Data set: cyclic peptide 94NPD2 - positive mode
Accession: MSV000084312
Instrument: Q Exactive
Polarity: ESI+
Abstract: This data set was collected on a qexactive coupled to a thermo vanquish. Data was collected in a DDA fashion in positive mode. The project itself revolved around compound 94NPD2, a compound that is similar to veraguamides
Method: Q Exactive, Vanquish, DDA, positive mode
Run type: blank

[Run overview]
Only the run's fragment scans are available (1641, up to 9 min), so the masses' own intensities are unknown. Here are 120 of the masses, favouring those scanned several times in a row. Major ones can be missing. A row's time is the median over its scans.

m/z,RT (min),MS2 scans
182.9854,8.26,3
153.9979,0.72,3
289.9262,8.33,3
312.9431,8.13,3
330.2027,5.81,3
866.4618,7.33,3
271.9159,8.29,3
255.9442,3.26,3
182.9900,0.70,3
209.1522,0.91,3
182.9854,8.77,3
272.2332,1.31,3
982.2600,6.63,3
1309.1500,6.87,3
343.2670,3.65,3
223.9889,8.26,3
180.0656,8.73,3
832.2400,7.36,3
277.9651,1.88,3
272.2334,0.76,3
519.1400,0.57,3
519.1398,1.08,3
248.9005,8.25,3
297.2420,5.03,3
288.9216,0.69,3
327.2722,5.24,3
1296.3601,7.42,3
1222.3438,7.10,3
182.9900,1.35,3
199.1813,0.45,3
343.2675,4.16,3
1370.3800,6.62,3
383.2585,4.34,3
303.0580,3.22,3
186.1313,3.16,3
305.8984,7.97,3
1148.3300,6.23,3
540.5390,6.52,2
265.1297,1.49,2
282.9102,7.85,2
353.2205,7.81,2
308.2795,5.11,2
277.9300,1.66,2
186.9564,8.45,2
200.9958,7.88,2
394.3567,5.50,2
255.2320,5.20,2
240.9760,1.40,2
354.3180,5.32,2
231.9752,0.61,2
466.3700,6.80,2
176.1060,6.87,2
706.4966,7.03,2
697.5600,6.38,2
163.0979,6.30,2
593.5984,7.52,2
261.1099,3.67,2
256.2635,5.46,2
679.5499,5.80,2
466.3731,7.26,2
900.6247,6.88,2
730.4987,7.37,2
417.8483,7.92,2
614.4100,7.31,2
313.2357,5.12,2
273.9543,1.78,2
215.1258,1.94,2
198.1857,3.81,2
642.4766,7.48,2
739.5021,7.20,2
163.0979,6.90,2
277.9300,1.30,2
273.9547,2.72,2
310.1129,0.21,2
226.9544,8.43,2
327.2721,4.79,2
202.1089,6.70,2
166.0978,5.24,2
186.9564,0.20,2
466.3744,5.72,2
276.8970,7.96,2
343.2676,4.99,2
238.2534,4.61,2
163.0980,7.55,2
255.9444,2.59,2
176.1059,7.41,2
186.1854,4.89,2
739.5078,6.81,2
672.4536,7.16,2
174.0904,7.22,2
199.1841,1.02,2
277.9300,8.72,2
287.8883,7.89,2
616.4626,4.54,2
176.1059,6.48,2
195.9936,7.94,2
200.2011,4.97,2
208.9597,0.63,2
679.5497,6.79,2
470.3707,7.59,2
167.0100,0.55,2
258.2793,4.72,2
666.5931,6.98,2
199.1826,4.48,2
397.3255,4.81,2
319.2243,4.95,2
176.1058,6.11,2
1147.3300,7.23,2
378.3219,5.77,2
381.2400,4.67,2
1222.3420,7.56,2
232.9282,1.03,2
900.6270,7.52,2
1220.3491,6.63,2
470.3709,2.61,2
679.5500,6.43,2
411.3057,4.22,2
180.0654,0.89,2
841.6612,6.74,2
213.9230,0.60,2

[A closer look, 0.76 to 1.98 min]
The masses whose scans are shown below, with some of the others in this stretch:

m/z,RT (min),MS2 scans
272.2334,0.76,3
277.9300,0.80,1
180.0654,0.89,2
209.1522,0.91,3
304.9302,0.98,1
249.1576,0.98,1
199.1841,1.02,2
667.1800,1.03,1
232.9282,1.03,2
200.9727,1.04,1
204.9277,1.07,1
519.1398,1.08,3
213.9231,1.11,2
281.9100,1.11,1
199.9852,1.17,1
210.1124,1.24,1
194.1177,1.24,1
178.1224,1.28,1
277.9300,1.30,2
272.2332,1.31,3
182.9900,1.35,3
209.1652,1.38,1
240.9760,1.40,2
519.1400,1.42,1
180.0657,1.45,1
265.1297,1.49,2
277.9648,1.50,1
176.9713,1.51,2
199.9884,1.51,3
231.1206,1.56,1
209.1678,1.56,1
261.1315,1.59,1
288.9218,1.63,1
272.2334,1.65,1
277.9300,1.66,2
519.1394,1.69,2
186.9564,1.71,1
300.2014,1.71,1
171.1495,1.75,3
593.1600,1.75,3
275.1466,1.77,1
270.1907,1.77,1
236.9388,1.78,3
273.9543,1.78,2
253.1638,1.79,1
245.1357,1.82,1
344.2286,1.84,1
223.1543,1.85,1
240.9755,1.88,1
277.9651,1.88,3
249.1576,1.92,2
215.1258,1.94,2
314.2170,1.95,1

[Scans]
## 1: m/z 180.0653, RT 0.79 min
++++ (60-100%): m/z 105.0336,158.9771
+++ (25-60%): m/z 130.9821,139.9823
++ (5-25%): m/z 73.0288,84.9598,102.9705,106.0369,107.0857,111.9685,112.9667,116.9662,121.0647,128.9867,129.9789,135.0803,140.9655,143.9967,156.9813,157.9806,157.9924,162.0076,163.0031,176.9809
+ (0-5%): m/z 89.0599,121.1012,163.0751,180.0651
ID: Ion formula probably C9H10NO3+. Some main peaks are unassigned, so the spectrum may be mixed.

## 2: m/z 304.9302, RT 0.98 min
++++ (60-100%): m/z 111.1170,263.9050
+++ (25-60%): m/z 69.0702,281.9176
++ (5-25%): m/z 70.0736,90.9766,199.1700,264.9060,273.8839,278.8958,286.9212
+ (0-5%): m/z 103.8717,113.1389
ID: Neutral losses: H2O to 286.9212. Low-mass fragments fit 69.0702 C5H9+.

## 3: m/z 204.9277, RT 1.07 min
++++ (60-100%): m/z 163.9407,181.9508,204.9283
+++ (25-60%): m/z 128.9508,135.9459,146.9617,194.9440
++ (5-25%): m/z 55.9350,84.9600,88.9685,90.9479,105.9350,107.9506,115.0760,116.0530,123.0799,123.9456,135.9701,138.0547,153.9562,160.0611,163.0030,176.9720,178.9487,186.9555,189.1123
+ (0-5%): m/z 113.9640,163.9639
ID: Likely inorganic or metal-containing ion.

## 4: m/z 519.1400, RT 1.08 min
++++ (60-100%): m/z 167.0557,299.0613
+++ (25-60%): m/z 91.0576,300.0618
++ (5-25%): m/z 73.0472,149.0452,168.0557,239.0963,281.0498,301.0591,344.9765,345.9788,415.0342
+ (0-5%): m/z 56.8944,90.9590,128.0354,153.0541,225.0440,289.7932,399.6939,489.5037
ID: Likely siloxane background ion.

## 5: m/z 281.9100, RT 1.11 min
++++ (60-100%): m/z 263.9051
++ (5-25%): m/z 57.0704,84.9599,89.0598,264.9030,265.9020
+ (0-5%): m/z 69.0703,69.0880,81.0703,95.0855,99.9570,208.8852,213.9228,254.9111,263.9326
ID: Low-mass fragments fit 57.0704 C4H9+.

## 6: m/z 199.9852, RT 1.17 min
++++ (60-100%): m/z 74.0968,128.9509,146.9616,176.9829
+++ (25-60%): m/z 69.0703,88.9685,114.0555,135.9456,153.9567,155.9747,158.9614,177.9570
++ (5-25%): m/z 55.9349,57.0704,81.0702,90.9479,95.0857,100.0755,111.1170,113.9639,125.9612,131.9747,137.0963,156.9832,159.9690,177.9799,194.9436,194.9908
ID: Likely inorganic or metal-containing ion. This scan alone may not settle the call.

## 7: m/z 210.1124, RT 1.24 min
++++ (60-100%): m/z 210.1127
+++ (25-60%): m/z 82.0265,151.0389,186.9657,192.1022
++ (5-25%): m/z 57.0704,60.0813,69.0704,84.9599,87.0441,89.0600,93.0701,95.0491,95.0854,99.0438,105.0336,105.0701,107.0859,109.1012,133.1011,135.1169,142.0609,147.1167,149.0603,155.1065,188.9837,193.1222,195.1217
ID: Ion formula probably C11H16NO3+.
Structure candidates for C11H15NO3 [M+H]+, most likely first: CN1C(=O)C2(C)C3CCC(O3)C2(C)C1=O, p=0.15; not listed, p=0.85
Assigned peaks: m/z 210.1127 precursor; m/z 192.1022 C11H14NO2+ (H2O lost); m/z 155.1065 C9H15O2+ (C2HNO lost); m/z 151.0389 C8H7O3+ (C3H9N lost); m/z 149.0603 C9H9O2+ (C2H7NO lost); m/z 135.1169 C10H15+ (CHNO3 lost); m/z 133.1011 C10H13+ (CH3NO3 lost); m/z 109.1012 C8H13+; m/z 107.0859 C8H11+; m/z 105.0701 C8H9+; m/z 105.0336 C7H5O+; m/z 99.0438 C5H7O2+; m/z 95.0854 C7H11+; m/z 95.0491 C6H7O+; m/z 93.0701 C7H9+; m/z 87.0441 C4H7O2+; m/z 69.0704 C5H9+; m/z 60.0813 C3H10N+; m/z 57.0704 C4H9+

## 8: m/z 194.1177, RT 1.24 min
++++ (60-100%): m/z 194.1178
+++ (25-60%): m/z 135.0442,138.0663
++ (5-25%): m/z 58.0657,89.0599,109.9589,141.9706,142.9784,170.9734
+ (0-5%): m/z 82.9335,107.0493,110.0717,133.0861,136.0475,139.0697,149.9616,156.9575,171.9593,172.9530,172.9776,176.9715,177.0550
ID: Ion C11H16NO2+, likely [M+H]+ of C11H15NO2; structure open.
Assigned peaks: m/z 194.1178 precursor; m/z 135.0442 C8H7O2+ (C3H9N lost); m/z 107.0493 C7H7O+ (C4H9NO lost); m/z 58.0657 C3H8N+

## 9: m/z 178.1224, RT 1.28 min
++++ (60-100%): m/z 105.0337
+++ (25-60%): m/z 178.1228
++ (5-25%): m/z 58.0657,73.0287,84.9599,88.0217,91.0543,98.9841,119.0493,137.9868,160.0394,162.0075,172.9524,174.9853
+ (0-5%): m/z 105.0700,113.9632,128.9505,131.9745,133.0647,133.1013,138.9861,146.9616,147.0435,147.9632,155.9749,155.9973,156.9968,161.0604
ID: Ion C11H16NO+, likely [M+H]+ of C11H15NO; structure open. This scan alone may not settle the call.
Assigned peaks: m/z 178.1228 precursor; m/z 119.0493 C8H7O+ (C3H9N lost); m/z 105.0337 C7H5O+ (C4H11N lost); m/z 91.0543 C7H7+ (C4H9NO lost); m/z 58.0657 C3H8N+

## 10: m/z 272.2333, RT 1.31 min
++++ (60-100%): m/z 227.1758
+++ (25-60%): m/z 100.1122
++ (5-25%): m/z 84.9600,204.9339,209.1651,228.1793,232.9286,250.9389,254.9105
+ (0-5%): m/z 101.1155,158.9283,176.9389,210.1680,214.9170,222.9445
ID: Neutral losses: C2H7N to 227.1758. Low-mass fragments fit 100.1122 C6H14N+.

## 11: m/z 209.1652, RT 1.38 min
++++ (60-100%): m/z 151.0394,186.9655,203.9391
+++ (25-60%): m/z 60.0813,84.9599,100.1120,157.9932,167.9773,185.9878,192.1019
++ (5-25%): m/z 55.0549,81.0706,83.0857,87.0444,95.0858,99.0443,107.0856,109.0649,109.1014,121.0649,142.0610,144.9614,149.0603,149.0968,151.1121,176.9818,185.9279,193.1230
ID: Ion formula probably C12H21N2O+. This ion alone may not settle the call. Some main peaks are unassigned, so the spectrum may be mixed.

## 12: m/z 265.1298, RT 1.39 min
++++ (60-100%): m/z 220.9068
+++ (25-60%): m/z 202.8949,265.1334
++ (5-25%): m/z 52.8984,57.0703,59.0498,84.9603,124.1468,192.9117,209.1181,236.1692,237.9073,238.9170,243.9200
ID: Low-mass fragments fit 59.0498 C3H7O+, 57.0703 C4H9+.

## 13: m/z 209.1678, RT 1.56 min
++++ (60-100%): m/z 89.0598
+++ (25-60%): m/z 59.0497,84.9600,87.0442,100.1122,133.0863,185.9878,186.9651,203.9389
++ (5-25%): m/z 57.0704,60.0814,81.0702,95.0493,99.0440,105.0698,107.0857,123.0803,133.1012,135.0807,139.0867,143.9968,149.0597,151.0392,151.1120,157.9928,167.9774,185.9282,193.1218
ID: Low-mass fragments fit 60.0814 C3H10N+, 59.0497 C3H7O+, 57.0704 C4H9+.

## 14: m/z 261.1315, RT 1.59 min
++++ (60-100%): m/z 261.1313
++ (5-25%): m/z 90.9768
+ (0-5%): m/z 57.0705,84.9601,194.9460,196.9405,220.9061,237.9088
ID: Likely inorganic or metal-containing ion.

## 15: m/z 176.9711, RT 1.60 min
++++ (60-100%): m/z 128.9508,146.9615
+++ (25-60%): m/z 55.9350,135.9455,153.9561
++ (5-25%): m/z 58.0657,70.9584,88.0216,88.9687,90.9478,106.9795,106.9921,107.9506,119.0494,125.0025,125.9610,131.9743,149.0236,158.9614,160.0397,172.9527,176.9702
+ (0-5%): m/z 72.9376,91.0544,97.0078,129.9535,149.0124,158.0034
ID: Likely inorganic or metal-containing ion.

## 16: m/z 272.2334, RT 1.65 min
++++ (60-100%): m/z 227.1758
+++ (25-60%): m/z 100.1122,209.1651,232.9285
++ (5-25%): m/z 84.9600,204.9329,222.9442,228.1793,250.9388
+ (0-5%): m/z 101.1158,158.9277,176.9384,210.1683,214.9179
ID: Neutral losses: C2H7N to 227.1758. Low-mass fragments fit 100.1122 C6H14N+.

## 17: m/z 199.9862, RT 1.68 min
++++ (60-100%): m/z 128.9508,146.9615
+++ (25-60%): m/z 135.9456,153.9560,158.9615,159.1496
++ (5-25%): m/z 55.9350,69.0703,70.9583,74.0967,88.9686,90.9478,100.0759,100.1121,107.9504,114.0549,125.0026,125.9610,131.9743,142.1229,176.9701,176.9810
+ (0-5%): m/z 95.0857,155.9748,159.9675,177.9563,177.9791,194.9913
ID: Likely inorganic or metal-containing ion.

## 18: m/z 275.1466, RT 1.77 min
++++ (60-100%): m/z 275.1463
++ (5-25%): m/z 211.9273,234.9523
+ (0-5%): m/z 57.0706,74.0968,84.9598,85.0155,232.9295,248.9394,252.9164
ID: Ion formula C11H24NaO6+; adduct and structure open. This ion alone may not settle the call.

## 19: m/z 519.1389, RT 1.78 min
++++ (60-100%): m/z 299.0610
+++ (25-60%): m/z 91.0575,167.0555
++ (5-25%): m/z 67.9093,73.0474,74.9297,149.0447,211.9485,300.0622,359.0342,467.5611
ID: Likely siloxane background ion.

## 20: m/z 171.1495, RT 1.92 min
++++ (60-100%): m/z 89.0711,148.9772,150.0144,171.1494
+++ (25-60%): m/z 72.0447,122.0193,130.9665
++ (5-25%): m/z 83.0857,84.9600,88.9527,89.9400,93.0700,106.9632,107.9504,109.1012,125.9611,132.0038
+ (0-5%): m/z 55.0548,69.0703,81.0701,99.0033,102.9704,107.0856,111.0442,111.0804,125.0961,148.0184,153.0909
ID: Ion formula probably C9H19N2O+. This scan alone may not settle the call. Some main peaks are unassigned, so the spectrum may be mixed.

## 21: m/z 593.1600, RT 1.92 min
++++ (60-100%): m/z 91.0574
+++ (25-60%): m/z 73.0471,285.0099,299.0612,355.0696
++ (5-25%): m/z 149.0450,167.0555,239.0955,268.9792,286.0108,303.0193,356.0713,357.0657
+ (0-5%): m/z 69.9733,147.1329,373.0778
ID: Likely siloxane background ion.

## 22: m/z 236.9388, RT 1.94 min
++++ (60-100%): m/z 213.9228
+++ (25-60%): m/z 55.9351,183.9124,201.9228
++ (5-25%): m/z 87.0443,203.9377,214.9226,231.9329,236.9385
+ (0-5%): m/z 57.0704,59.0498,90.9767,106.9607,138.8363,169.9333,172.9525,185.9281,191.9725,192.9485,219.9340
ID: Likely inorganic or metal-containing ion.

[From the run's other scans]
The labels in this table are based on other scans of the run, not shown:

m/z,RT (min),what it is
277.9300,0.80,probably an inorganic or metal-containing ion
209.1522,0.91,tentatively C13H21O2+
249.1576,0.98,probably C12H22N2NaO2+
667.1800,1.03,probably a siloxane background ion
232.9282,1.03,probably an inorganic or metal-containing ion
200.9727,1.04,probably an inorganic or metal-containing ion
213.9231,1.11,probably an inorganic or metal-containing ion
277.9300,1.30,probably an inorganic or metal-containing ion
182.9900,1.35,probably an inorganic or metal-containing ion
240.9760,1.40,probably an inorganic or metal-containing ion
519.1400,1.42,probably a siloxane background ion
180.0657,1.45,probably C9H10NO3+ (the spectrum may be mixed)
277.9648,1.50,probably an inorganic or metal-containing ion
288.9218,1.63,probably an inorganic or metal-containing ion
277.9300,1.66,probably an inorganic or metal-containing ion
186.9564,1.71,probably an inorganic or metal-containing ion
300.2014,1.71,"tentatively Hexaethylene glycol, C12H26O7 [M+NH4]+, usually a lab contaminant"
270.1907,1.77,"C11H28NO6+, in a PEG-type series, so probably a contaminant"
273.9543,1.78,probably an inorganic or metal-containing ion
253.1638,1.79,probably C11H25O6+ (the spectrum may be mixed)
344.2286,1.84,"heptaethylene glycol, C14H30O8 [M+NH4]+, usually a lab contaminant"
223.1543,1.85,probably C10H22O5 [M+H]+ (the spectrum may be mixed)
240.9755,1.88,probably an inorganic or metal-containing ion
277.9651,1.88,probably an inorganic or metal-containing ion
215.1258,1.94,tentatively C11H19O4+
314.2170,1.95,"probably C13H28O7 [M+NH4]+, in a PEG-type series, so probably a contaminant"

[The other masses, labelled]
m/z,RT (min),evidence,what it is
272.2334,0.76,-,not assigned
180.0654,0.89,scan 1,tentatively C9H10NO3+ (the spectrum may be mixed)
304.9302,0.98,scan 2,not assigned
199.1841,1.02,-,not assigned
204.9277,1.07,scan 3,probably an inorganic or metal-containing ion
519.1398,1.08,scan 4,probably a siloxane background ion
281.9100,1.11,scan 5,not assigned
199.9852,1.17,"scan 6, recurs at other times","probably an inorganic or metal-containing ion (perhaps background, or a peak's tail)"
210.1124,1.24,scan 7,tentatively C11H16NO3+
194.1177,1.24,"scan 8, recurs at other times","probably C11H15NO2 [M+H]+ (perhaps background, or a peak's tail)"
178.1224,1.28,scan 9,probably C11H15NO [M+H]+
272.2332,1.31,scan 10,not assigned
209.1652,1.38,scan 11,tentatively C12H21N2O+ (the spectrum may be mixed)
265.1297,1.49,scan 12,not assigned
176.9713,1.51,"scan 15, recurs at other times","probably an inorganic or metal-containing ion (perhaps background, or a peak's tail)"
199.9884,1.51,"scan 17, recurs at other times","probably an inorganic or metal-containing ion (perhaps background, or a peak's tail)"
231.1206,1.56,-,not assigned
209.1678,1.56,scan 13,not assigned
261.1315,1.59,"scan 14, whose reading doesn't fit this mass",not assigned
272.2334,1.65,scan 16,not assigned
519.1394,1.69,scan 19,probably a siloxane background ion
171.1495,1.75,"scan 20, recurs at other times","tentatively C9H19N2O+ (the spectrum may be mixed) (perhaps background, or a peak's tail)"
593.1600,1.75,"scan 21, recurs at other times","probably a siloxane background ion (perhaps background, or a peak's tail)"
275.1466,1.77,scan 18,probably C11H24NaO6+
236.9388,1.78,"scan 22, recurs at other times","probably an inorganic or metal-containing ion (perhaps background, or a peak's tail)"
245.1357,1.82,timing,probably [M+Na]+ of the molecule that gives 223.1543 (C10H22O5)
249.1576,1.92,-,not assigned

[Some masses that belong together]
- At 1.85 min, 2 masses probably come from one molecule, C10H22O5: 223.1543 [M+H]+ and 245.1357 [M+Na]+.